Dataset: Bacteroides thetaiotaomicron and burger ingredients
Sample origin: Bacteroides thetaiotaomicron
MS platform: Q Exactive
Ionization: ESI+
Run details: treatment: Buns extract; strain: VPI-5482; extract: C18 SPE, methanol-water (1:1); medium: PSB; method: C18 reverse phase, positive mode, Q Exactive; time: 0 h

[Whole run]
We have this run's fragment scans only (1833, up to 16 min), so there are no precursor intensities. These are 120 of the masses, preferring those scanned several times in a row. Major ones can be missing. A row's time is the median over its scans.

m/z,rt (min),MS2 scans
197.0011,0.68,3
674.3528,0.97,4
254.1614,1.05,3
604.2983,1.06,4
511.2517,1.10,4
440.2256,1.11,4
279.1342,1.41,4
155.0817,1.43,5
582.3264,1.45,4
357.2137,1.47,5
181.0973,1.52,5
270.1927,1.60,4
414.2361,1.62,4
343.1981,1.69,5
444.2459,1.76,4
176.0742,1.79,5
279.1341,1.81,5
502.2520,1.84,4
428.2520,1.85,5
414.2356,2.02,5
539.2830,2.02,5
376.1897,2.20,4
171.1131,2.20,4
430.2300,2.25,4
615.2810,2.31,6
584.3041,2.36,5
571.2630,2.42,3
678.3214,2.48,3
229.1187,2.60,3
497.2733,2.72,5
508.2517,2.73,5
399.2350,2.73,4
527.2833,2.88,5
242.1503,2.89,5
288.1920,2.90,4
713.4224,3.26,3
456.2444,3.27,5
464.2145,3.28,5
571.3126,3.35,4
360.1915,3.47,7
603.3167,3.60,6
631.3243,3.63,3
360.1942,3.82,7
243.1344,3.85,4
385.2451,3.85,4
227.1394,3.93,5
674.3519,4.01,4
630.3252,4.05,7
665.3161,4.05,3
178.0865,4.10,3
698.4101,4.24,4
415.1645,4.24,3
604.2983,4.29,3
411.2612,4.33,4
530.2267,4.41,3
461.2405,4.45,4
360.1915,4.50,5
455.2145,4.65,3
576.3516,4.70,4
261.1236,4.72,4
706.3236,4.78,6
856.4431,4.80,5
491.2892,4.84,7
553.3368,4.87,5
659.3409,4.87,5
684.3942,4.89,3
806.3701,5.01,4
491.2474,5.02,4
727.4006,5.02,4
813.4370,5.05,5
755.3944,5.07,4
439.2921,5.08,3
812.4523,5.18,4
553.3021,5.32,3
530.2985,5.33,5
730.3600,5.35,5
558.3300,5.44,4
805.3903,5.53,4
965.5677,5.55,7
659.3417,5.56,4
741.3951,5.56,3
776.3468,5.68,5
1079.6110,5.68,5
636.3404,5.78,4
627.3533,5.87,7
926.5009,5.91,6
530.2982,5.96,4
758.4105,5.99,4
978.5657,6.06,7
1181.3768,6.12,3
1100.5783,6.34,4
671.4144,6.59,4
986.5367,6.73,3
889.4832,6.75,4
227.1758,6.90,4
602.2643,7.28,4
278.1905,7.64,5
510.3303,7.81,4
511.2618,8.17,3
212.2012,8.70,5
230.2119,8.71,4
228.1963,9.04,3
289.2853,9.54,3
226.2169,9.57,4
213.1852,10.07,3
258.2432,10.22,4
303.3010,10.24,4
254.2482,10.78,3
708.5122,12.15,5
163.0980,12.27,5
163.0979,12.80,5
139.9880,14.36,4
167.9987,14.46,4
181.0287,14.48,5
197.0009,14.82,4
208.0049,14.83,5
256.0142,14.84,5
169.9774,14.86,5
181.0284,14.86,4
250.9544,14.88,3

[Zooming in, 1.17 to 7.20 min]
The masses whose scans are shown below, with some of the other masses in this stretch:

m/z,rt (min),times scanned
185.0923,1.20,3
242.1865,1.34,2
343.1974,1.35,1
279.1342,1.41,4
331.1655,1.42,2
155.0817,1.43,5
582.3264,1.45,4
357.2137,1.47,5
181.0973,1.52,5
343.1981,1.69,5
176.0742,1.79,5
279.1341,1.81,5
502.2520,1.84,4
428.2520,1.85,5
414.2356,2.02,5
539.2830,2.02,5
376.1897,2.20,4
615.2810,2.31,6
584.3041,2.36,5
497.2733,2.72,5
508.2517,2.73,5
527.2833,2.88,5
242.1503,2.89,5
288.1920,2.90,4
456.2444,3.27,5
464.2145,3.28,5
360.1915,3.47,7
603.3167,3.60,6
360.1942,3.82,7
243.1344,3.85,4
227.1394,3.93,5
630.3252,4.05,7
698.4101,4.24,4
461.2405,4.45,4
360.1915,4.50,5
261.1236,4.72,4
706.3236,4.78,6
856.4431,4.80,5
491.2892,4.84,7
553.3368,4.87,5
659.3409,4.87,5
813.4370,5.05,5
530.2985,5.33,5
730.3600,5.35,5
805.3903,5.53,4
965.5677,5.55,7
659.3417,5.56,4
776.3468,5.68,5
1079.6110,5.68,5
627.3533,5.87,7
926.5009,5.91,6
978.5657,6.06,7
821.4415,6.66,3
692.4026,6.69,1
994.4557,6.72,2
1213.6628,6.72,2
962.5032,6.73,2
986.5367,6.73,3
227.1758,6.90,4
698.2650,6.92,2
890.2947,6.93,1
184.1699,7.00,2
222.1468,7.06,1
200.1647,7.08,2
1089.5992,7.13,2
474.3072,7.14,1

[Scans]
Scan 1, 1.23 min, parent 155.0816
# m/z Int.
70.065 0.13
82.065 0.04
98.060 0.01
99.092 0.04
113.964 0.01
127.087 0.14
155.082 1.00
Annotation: Ion formula C7H11N2O2+; adduct and structure open. Class: Carboxylic acids and derivatives.
Assigned peaks: 155.082 precursor; 127.087 C6H11N2O+ (loss of CO); 99.092 C5H11N2+ (loss of C2O2); 98.060 C5H8NO+ (loss of C2H3NO); 82.065 C5H8N+ (loss of C2H3NO2); 70.065 C4H8N+ (loss of C3H3NO2)

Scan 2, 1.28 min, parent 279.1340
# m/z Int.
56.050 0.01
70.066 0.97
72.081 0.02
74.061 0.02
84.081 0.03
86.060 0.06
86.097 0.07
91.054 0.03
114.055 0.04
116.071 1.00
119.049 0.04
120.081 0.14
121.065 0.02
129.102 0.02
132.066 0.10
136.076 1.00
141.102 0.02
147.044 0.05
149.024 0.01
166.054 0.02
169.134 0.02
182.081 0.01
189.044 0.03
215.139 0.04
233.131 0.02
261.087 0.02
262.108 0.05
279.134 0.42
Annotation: Ion C14H19N2O4+, likely [M+H]+ of C14H18N2O4; structure open. Class: Carboxylic acids and derivatives.
Assigned peaks: 279.134 precursor; 262.108 C14H16NO4+ (loss of NH3); 147.044 C9H7O2+; 136.076 C8H10NO+; 132.066 C5H10NO3+; 120.081 C8H10N+; 119.049 C8H7O+; 116.071 C5H10NO2+; 86.097 C5H12N+; 86.060 C4H8NO+; 70.066 C4H8N+

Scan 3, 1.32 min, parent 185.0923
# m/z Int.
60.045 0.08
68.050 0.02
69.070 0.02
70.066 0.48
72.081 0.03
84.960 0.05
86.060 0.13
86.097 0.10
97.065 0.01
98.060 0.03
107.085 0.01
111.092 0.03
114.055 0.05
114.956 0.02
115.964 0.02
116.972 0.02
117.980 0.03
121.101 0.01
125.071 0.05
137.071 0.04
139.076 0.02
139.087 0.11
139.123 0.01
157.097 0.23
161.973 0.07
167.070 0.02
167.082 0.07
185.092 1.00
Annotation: Ion formula C8H13N2O3+; adduct and structure open. Class: Carboxylic acids and derivatives.
Ranked candidates for C8H12N2O3 [M+H]+: 0.23 S,R,R-cyclo(Ala, OHPro), CC1N=C(O)C2CC(O)CN2C1=O; 0.04 O=C1NC(CO)C(=O)N2CCCC12; 0.73 none of these
Assigned peaks: 185.092 precursor; 167.082 C8H11N2O2+ (loss of H2O); 157.097 C7H13N2O2+ (loss of CO); 139.087 C7H11N2O+ (loss of CH2O2); 137.071 C7H9N2O+ (loss of CH4O2); 125.071 C6H9N2O+ (loss of C2H4O2); 114.055 C5H8NO2+ (loss of C3H5NO); 111.092 C6H11N2+ (loss of C2H2O3); 98.060 C5H8NO+ (loss of C3H5NO2); 86.097 C5H12N+ (loss of C3HNO3); 86.060 C4H8NO+ (loss of C4H5NO2); 72.081 C4H10N+; 70.066 C4H8N+; 60.045 C2H6NO+

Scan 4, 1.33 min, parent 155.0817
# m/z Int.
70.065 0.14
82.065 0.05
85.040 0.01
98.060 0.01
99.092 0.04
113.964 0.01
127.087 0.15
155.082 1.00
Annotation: Ion formula C7H11N2O2+; adduct and structure open. Possibly formed in the source.
Assigned peaks: 155.082 precursor; 127.087 C6H11N2O+ (loss of CO); 99.092 C5H11N2+ (loss of C2O2); 98.060 C5H8NO+ (loss of C2H3NO); 82.065 C5H8N+ (loss of C2H3NO2); 70.065 C4H8N+ (loss of C3H3NO2)

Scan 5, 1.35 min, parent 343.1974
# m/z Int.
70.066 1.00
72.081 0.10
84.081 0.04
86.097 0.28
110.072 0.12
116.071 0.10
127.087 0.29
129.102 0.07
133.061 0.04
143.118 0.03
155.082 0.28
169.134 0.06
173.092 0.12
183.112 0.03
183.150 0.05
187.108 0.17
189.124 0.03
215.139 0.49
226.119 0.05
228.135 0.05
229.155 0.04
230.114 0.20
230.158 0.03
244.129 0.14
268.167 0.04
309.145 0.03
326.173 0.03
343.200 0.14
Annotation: Ion C15H27N4O5+, likely [M+H]+ of C15H26N4O5; structure open. Class: Polypeptides.
Assigned peaks: 343.200 precursor; 268.167 C13H22N3O3+ (loss of C2H5NO2); 244.129 C10H18N3O4+ (loss of C5H9NO); 230.114 C9H16N3O4+; 228.135 C10H18N3O3+; 226.119 C10H16N3O3+; 215.139 C10H19N2O3+; 187.108 C8H15N2O3+; 183.150 C10H19N2O+; 173.092 C7H13N2O3+; 169.134 C9H17N2O+; 155.082 C7H11N2O2+; 133.061 C4H9N2O3+; 129.102 C6H13N2O+; 127.087 C6H11N2O+; 116.071 C5H10NO2+; 110.072 C5H8N3+; 86.097 C5H12N+; 84.081 C5H10N+; 72.081 C4H10N+; 70.066 C4H8N+

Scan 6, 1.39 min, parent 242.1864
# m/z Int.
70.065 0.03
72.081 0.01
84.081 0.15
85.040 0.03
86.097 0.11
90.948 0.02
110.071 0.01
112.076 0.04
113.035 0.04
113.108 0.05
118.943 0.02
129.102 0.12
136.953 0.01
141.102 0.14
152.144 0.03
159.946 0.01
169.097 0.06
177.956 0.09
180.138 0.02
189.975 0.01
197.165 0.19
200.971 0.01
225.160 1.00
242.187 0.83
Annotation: Ion C12H24N3O2+, likely [M+H]+ of C12H23N3O2; structure open.
Ranked candidates for C12H23N3O2 [M+H]+: 0.40 3-(4-aminobutyl)-6-(2-methylpropyl)piperazine-2,5-dione, CC(C)CC1NC(=O)C(CCCCN)NC1=O; 0.10 3-(4-aminobutyl)-6-[(2S)-butan-2-yl]piperazine-2,5-dione, CCC(C)C1NC(=O)C(CCCCN)NC1=O (in silico); 0.50 none of these
Assigned peaks: 242.187 precursor; 225.160 C12H21N2O2+ (loss of NH3); 197.165 C11H21N2O+ (loss of CH3NO); 169.097 C8H13N2O2+ (loss of C4H11N); 141.102 C7H13N2O+; 129.102 C6H13N2O+; 113.108 C6H13N2+; 113.035 C4H5N2O2+; 86.097 C5H12N+; 84.081 C5H10N+

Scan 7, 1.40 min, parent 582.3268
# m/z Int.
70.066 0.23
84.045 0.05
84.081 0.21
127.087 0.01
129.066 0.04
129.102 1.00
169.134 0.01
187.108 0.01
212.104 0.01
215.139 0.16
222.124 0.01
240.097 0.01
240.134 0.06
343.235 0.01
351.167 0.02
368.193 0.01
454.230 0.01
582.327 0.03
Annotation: Ion formula C26H44N7O8+; adduct and structure open.
Assigned peaks: 582.327 precursor; 240.134 C11H18N3O3+; 215.139 C10H19N2O3+; 129.102 C6H13N2O+; 84.081 C5H10N+; 84.045 C4H6NO+; 70.066 C4H8N+

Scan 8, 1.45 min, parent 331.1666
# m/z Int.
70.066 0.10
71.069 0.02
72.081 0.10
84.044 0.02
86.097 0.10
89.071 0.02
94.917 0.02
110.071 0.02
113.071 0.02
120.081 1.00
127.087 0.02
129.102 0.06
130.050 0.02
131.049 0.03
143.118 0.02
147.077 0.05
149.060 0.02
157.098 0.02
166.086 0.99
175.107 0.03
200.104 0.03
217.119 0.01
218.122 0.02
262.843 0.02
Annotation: Ion formula C18H23N2O4+; adduct and structure open. Class: Carboxylic acids and derivatives.
Assigned peaks: 166.086 C9H12NO2+; 147.077 C5H11N2O3+; 129.102 C6H13N2O+; 120.081 C8H10N+; 86.097 C5H12N+; 72.081 C4H10N+; 70.066 C4H8N+

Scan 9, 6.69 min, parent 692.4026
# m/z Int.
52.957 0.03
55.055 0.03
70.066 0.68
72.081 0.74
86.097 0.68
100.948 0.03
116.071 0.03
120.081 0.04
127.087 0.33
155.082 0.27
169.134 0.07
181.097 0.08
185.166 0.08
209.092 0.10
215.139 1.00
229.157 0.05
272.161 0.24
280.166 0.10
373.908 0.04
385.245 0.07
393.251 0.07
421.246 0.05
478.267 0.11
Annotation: Ion C33H54N7O9+, likely [M+H]+ of C33H53N7O9; structure open.
Ranked candidates: 0.11 CC(C)CC(NC(=O)C(NC(=O)C1CCCN1C(=O)C1CCC(=O)N1)C(C)C)C(=O)NCC(=O)N1CCCC1C(=O)NC(C(=O)O)C(C)C as [M+H]+ (in silico); 0.03 CC(C)CC(NC(=O)C(NC(=O)C1CCCN1C(=O)C(N)CCC(=O)O)C(C)C)C(=O)NCC(=O)N1CCCC1C(=O)NC(C(=O)O)C(C)C as [M+H-H2O]+; 0.03 CCC(C)C(NC(=O)C(NC(=O)C1CCCN1C(=O)C1CCC(=O)N1)C(C)C)C(=O)NCC(=O)N1CCCC1C(=O)NC(C(=O)O)C(C)C as [M+H]+ (in silico); 0.83 none of these
Assigned peaks: 478.267 C23H36N5O6+; 421.246 C21H33N4O5+; 393.251 C20H33N4O4+; 280.166 C14H22N3O3+; 272.161 C12H22N3O4+; 215.139 C10H19N2O3+; 209.092 C10H13N2O3+; 185.166 C10H21N2O+; 181.097 C9H13N2O2+; 169.134 C9H17N2O+; 155.082 C7H11N2O2+; 127.087 C6H11N2O+; 86.097 C5H12N+; 72.081 C4H10N+; 70.066 C4H8N+

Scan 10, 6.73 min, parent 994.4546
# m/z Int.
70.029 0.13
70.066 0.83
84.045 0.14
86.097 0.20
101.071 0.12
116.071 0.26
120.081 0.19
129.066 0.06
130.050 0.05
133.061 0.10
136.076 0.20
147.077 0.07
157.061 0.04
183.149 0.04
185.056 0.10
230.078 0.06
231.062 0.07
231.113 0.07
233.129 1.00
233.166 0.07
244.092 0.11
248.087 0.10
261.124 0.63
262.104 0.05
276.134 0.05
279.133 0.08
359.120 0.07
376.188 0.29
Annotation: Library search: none. Formula: undetermined. By mass alone: 147.077 C5H11N2O3+, 136.076 C8H10NO+, 129.066 C5H9N2O2+, 120.081 C8H10N+, 116.071 C5H10NO2+, 101.071 C4H9N2O+, 86.097 C5H12N+, 84.045 C4H6NO+, 70.066 C4H8N+, 70.029 C3H4NO+. Possible markers: 136.076 (tyrosine immonium), 120.081 (phenylalanine immonium), 86.097 (leucine or isoleucine immonium).

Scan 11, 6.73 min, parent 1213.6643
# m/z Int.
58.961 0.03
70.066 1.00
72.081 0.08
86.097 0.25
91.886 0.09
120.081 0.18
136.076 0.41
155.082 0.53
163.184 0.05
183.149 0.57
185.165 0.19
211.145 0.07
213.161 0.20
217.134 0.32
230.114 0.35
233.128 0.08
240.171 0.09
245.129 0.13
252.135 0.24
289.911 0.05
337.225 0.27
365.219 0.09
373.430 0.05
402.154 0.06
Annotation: Ion formula C61H89N12O14+; adduct and structure open.
Assigned peaks: 252.135 C12H18N3O3+; 245.129 C14H17N2O2+; 240.171 C12H22N3O2+; 233.128 C13H17N2O2+; 217.134 C13H17N2O+; 213.161 C11H21N2O2+; 211.145 C11H19N2O2+; 185.165 C10H21N2O+; 183.149 C10H19N2O+; 155.082 C7H11N2O2+; 136.076 C8H10NO+; 120.081 C8H10N+; 86.097 C5H12N+; 72.081 C4H10N+; 70.066 C4H8N+

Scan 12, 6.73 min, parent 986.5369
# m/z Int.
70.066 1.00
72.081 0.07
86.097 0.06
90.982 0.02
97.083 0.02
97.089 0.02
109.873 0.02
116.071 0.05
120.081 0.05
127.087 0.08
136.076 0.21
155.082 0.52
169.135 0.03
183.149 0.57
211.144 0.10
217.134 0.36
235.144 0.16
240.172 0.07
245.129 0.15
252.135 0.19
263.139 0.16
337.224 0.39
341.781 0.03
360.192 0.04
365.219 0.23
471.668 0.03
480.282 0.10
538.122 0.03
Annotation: Tentatively CCC(C)C(NC(=O)C1CCCN1C(=O)CNC(=O)C1CCCN1C(=O)C(Cc1ccccc1)NC(=O)C1CCCN1C(=O)C(Cc1ccc(O)cc1)NC(=O)C(N)C(C)C)C(=O)N1CCCC1C(=O)O or a related isomer (C51H71N9O11, [M+H]+).
Ranked candidates for C51H71N9O11 [M+H]+: 0.35 CCC(C)C(NC(=O)C1CCCN1C(=O)CNC(=O)C1CCCN1C(=O)C(Cc1ccccc1)NC(=O)C1CCCN1C(=O)C(Cc1ccc(O)cc1)NC(=O)C(N)C(C)C)C(=O)N1CCCC1C(=O)O; 0.65 none of these
Assigned peaks: 337.224 C17H29N4O3+; 263.139 C14H19N2O3+; 252.135 C12H18N3O3+; 245.129 C14H17N2O2+; 240.172 C12H22N3O2+; 235.144 C13H19N2O2+; 217.134 C13H17N2O+; 211.144 C11H19N2O2+; 183.149 C10H19N2O+; 155.082 C7H11N2O2+; 136.076 C8H10NO+; 127.087 C6H11N2O+; 120.081 C8H10N+; 116.071 C5H10NO2+; 86.097 C5H12N+; 72.081 C4H10N+; 70.066 C4H8N+

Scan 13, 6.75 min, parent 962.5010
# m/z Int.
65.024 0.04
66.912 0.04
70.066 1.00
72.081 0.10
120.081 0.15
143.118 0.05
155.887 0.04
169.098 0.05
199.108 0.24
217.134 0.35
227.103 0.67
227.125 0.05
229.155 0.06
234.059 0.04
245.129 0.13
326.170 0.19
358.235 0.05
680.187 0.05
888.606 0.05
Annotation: Ion C48H68N9O12+, likely [M+H]+ of C48H67N9O12; structure open.
Ranked candidates for C48H67N9O12 [M+H]+: 0.10 CC(NC(=O)C(N)C(C)C)C(=O)N1CCCC1C(=O)NC(Cc1ccccc1)C(=O)N1CCCC1C(=O)NC(CCC(=O)O)C(=O)NC(C(=O)NC(Cc1ccccc1)C(=O)NCC(=O)O)C(C)C (in silico); 0.90 none of these
Assigned peaks: 326.170 C15H24N3O5+; 245.129 C14H17N2O2+; 229.155 C11H21N2O3+; 227.125 C8H15N6O2+; 227.103 C10H15N2O4+; 217.134 C13H17N2O+; 199.108 C9H15N2O3+; 169.098 C8H13N2O2+; 143.118 C7H15N2O+; 120.081 C8H10N+; 72.081 C4H10N+; 70.066 C4H8N+

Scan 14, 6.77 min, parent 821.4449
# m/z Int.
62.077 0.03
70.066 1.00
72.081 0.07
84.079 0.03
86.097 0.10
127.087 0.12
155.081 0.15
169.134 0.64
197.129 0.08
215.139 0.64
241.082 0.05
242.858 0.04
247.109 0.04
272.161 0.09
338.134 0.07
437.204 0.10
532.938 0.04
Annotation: Ion C38H61N8O12+, likely [M+H]+ of C38H60N8O12; structure open.
Ranked candidates for C38H60N8O12 [M+H]+: 0.19 CC(C)CC(NC(=O)C(NC(=O)C1CCCN1C(=O)C(CCC(=O)O)NC(=O)C1CCC(=O)N1)C(C)C)C(=O)NCC(=O)N1CCCC1C(=O)NC(C(=O)O)C(C)C (in silico); 0.81 none of these
Assigned peaks: 338.134 C15H20N3O6+; 247.109 C13H15N2O3+; 241.082 C10H13N2O5+; 215.139 C10H19N2O3+; 197.129 C10H17N2O2+; 169.134 C9H17N2O+; 155.081 C7H11N2O2+; 127.087 C6H11N2O+; 86.097 C5H12N+; 72.081 C4H10N+; 70.066 C4H8N+

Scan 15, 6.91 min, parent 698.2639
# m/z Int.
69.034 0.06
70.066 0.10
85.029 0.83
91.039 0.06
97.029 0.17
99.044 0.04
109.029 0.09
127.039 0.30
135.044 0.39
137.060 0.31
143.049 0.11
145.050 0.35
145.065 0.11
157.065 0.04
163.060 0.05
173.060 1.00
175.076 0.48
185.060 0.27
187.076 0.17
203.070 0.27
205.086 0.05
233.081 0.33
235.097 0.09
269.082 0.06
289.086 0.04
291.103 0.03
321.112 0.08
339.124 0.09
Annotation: Ion C32H44NO16+, likely [M+NH4]+ of C32H40O16; structure open. Class: Lignan glycosides.
Ranked candidates for C32H40O16 [M+NH4]+: 0.07 COc1cc(C2OCC3C(c4ccc5c(c4)OCO5)OCC23)ccc1OC1OC(COC2OC(CO)C(O)C(O)C2O)C(O)C(O)C1O (in silico); 0.05 COc1cc(C2OCC3C(c4ccc5c(c4)OCO5)OCC23)ccc1OC1OC(CO)C(O)C(O)C1OC1OC(CO)C(O)C(O)C1O (in silico); 0.88 none of these
Assigned peaks: 339.124 C20H19O5+; 321.112 C20H17O4+; 289.086 C19H13O3+; 269.082 C16H13O4+; 235.097 C13H15O4+; 233.081 C13H13O4+; 205.086 C12H13O3+; 203.070 C12H11O3+; 187.076 C12H11O2+; 185.060 C12H9O2+; 175.076 C11H11O2+; 173.060 C11H9O2+; 163.060 C6H11O5+; 157.065 C11H9O+; 145.065 C10H9O+; 145.050 C6H9O4+; 143.049 C10H7O+; 137.060 C8H9O2+; 135.044 C8H7O2+; 127.039 C6H7O3+; 109.029 C6H5O2+; 97.029 C5H5O2+; 91.039 C3H7O3+; 85.029 C4H5O2+; 69.034 C4H5O+

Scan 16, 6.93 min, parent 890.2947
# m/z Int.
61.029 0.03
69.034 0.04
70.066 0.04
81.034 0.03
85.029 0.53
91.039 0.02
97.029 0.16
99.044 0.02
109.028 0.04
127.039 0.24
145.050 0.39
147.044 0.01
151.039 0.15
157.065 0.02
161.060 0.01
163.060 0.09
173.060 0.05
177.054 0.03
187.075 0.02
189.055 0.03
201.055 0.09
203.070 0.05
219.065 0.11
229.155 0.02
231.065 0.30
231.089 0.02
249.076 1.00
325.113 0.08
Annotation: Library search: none. Formula: undetermined. By mass alone: 163.060 C6H11O5+, 145.050 C6H9O4+, 127.039 C6H7O3+, 97.029 C5H5O2+, 85.029 C4H5O2+.

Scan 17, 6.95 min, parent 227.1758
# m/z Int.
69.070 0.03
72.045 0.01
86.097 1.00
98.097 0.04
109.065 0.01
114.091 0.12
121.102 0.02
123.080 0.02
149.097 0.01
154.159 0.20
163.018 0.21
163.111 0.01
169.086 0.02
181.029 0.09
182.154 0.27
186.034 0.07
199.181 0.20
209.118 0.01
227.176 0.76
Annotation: Ion formula C12H23N2O2+; adduct and structure open. Class: Carboxylic acids and derivatives.
Assigned peaks: 227.176 precursor; 199.181 C11H23N2O+ (loss of CO); 182.154 C11H20NO+ (loss of CH3NO); 154.159 C10H20N+ (loss of C2H3NO2); 114.091 C6H12NO+; 86.097 C5H12N+

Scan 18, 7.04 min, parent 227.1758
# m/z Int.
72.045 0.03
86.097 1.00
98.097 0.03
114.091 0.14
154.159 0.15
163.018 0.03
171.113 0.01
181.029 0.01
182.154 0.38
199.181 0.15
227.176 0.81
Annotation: Ion formula C12H23N2O2+; adduct and structure open. Class: Carboxylic acids and derivatives.
Assigned peaks: 227.176 precursor; 199.181 C11H23N2O+ (loss of CO); 182.154 C11H20NO+ (loss of CH3NO); 154.159 C10H20N+ (loss of C2H3NO2); 114.091 C6H12NO+; 86.097 C5H12N+

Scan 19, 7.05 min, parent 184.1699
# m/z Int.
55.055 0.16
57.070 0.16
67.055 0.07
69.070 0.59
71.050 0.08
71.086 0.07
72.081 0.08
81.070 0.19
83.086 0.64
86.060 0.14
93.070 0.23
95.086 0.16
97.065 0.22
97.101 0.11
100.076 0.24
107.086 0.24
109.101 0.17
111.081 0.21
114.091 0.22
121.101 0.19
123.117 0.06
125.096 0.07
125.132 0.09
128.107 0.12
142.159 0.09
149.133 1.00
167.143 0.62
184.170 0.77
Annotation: Ion formula C11H22NO+; adduct and structure open.
Ranked candidates for C11H23NO2 [M+H-H2O]+: 0.23 3-hydroxyundecanamide, CCCCCCCCC(O)CC(N)=O; 0.77 none of these
Assigned peaks: 184.170 precursor; 167.143 C11H19O+ (loss of NH3); 149.133 C11H17+ (loss of H2O + NH3); 142.159 C9H20N+ (loss of C2H2O); 128.107 C7H14NO+ (loss of C4H8); 125.132 C9H17+ (loss of C2H5NO); 125.096 C8H13O+ (loss of C3H9N); 123.117 C9H15+ (loss of C2H7NO); 121.101 C9H13+; 114.091 C6H12NO+ (loss of C5H10); 111.081 C7H11O+ (loss of C4H11N); 109.101 C8H13+ (loss of C3H9NO); 107.086 C8H11+; 100.076 C5H10NO+ (loss of C6H12); 97.101 C7H13+ (loss of C4H9NO); 97.065 C6H9O+ (loss of C5H13N); 95.086 C7H11+ (loss of C4H11NO); 93.070 C7H9+; 86.060 C4H8NO+ (loss of C7H14); 83.086 C6H11+; 81.070 C6H9+; 72.081 C4H10N+; 71.086 C5H11+; 71.050 C4H7O+; 69.070 C5H9+; 67.055 C5H7+; 57.070 C4H9+; 55.055 C4H7+

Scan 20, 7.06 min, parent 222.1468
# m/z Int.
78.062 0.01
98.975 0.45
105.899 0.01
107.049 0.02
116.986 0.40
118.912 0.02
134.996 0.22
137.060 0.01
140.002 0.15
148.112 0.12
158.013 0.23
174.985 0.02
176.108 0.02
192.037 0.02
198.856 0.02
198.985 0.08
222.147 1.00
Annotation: Ion formula C11H21NNaO2+; adduct and structure open. Another ion of the same compound would help confirm this. Much of the strong signal is not assigned to this ion.

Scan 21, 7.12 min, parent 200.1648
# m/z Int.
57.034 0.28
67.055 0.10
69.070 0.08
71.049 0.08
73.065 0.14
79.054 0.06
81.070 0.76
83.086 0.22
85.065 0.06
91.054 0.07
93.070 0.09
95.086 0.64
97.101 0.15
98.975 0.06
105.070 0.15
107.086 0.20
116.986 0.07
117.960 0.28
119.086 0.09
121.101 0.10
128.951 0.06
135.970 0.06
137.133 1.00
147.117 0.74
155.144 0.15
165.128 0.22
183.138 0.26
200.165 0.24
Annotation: Ion formula C11H22NO2+; adduct and structure open.
Assigned peaks: 200.165 precursor; 183.138 C11H19O2+ (loss of NH3); 165.128 C11H17O+ (loss of H2O + NH3); 155.144 C10H19O+ (loss of CH3NO); 147.117 C11H15+ (loss of 2 H2O + NH3); 137.133 C10H17+ (loss of CH5NO2); 121.101 C9H13+; 119.086 C9H11+; 107.086 C8H11+; 105.070 C8H9+; 97.101 C7H13+; 95.086 C7H11+; 93.070 C7H9+; 91.054 C7H7+; 85.065 C5H9O+; 83.086 C6H11+; 81.070 C6H9+; 79.054 C6H7+; 73.065 C4H9O+; 71.049 C4H7O+; 69.070 C5H9+; 67.055 C5H7+; 57.034 C3H5O+

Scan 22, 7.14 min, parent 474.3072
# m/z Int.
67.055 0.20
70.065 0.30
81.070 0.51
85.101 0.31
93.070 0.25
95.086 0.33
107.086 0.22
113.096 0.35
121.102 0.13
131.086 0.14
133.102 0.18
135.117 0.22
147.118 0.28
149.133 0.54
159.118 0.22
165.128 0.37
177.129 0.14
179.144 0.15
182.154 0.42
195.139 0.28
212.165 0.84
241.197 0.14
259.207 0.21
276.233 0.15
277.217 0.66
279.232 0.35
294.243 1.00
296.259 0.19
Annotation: Ion formula probably C24H44NO8+.
Assigned peaks: 296.259 C18H34NO2+; 294.243 C18H32NO2+; 279.232 C18H31O2+; 277.217 C18H29O2+; 276.233 C18H30NO+; 259.207 C18H27O+; 212.165 C12H22NO2+; 195.139 C12H19O2+; 182.154 C11H20NO+; 179.144 C12H19O+; 165.128 C11H17O+; 159.118 C12H15+; 149.133 C11H17+; 147.118 C11H15+; 135.117 C10H15+; 133.102 C10H13+; 131.086 C10H11+; 121.102 C9H13+; 113.096 C7H13O+; 107.086 C8H11+; 95.086 C7H11+; 93.070 C7H9+; 85.101 C6H13+; 81.070 C6H9+; 70.065 C4H8N+; 67.055 C5H7+

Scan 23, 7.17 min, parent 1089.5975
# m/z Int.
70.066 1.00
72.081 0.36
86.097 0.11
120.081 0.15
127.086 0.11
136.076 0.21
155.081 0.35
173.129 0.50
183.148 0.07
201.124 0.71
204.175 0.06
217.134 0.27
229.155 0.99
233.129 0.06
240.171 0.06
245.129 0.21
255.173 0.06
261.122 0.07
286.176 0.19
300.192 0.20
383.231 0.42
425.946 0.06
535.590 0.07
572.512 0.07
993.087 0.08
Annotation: Ion C55H81N10O13+, likely [M+H]+ of C55H80N10O13; structure open.
Ranked candidates for C55H80N10O13 [M+H]+: 0.49 CCC(C)C(NC(=O)C1CCCN1C(=O)CNC(=O)C1CCCN1C(=O)C(Cc1ccccc1)NC(=O)C1CCCN1C(=O)C(Cc1ccc(O)cc1)NC(=O)C(NC(=O)C(CC(C)C)NC(=O)C(N)CO)C(C)C)C(=O)O; 0.51 none of these
Assigned peaks: 300.192 C14H26N3O4+; 286.176 C13H24N3O4+; 245.129 C14H17N2O2+; 240.171 C12H22N3O2+; 233.129 C13H17N2O2+; 229.155 C11H21N2O3+; 217.134 C13H17N2O+; 204.175 C14H22N+; 201.124 C9H17N2O3+; 173.129 C8H17N2O2+; 155.081 C7H11N2O2+; 136.076 C8H10NO+; 127.086 C6H11N2O+; 120.081 C8H10N+; 86.097 C5H12N+; 72.081 C4H10N+; 70.066 C4H8N+

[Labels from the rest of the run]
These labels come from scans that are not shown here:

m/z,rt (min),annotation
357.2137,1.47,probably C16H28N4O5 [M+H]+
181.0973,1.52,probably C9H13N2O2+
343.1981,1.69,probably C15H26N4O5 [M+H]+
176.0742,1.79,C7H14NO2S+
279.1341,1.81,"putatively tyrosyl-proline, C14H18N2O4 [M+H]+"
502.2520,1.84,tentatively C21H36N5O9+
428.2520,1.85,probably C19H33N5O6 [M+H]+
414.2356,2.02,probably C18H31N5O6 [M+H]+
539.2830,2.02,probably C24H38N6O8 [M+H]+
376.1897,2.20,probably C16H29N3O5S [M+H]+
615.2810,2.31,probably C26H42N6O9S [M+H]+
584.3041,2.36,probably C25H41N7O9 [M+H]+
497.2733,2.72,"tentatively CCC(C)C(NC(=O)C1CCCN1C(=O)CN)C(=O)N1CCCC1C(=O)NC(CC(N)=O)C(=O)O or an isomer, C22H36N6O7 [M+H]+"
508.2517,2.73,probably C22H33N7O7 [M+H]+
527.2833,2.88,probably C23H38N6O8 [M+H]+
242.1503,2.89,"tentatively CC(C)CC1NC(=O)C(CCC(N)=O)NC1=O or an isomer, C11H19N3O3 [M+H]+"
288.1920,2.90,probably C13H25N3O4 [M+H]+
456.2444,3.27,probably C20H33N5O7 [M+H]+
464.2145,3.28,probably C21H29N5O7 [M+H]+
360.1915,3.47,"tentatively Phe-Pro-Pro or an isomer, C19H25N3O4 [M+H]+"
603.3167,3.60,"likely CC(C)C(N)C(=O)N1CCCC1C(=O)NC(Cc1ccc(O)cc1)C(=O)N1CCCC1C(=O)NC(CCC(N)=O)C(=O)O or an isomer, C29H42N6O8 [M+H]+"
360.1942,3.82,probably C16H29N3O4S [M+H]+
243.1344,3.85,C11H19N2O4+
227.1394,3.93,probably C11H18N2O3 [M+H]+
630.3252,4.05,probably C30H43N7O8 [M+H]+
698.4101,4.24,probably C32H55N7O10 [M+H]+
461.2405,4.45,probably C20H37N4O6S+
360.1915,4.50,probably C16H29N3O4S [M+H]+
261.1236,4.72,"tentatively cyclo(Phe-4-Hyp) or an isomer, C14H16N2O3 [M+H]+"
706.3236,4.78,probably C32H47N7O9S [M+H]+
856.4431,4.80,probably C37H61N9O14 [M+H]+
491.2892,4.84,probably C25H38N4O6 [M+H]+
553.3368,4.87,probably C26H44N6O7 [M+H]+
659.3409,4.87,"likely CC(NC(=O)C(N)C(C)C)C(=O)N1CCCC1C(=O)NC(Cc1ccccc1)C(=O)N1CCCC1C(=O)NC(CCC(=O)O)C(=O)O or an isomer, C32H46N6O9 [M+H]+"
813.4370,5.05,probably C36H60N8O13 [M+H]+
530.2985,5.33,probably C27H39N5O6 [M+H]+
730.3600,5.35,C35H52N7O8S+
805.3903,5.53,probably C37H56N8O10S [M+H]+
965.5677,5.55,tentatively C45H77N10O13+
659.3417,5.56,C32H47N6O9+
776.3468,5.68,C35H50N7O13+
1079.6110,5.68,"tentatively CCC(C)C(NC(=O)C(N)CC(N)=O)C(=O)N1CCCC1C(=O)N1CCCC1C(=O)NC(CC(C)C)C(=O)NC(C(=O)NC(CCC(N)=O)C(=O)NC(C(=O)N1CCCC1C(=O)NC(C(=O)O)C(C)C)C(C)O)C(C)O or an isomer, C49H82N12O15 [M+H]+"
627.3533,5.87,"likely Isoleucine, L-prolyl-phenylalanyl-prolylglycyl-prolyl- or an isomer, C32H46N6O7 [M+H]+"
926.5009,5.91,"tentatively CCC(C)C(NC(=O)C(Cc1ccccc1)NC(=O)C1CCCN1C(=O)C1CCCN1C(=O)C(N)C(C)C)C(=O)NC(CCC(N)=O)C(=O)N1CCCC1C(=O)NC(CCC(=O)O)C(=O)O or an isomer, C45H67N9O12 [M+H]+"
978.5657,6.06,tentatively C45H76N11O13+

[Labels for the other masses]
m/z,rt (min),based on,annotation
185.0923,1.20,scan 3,C8H13N2O3+
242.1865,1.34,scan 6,probably C12H23N3O2 [M+H]+
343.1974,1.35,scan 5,probably C15H26N4O5 [M+H]+
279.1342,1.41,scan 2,probably C14H18N2O4 [M+H]+
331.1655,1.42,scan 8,C18H23N2O4+
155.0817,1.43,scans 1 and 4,C7H11N2O2+
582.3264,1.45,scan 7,C26H44N7O8+
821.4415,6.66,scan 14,probably C38H60N8O12 [M+H]+
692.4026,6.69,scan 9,probably C33H53N7O9 [M+H]+
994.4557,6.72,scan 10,not assigned
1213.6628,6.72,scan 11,C61H89N12O14+
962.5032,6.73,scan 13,probably C48H67N9O12 [M+H]+
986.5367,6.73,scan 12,"tentatively CCC(C)C(NC(=O)C1CCCN1C(=O)CNC(=O)C1CCCN1C(=O)C(Cc1ccccc1)NC(=O)C1CCCN1C(=O)C(Cc1ccc(O)cc1)NC(=O)C(N)C(C)C)C(=O)N1CCCC1C(=O)O or an isomer, C51H71N9O11 [M+H]+"
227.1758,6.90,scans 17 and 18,C12H23N2O2+
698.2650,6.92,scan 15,probably C32H40O16 [M+NH4]+
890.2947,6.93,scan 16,not assigned
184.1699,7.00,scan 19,C11H22NO+
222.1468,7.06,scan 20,probably C11H21NNaO2+ (the spectrum may be mixed)
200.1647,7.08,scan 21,C11H22NO2+
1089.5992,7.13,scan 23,probably C55H80N10O13 [M+H]+
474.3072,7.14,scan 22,tentatively C24H44NO8+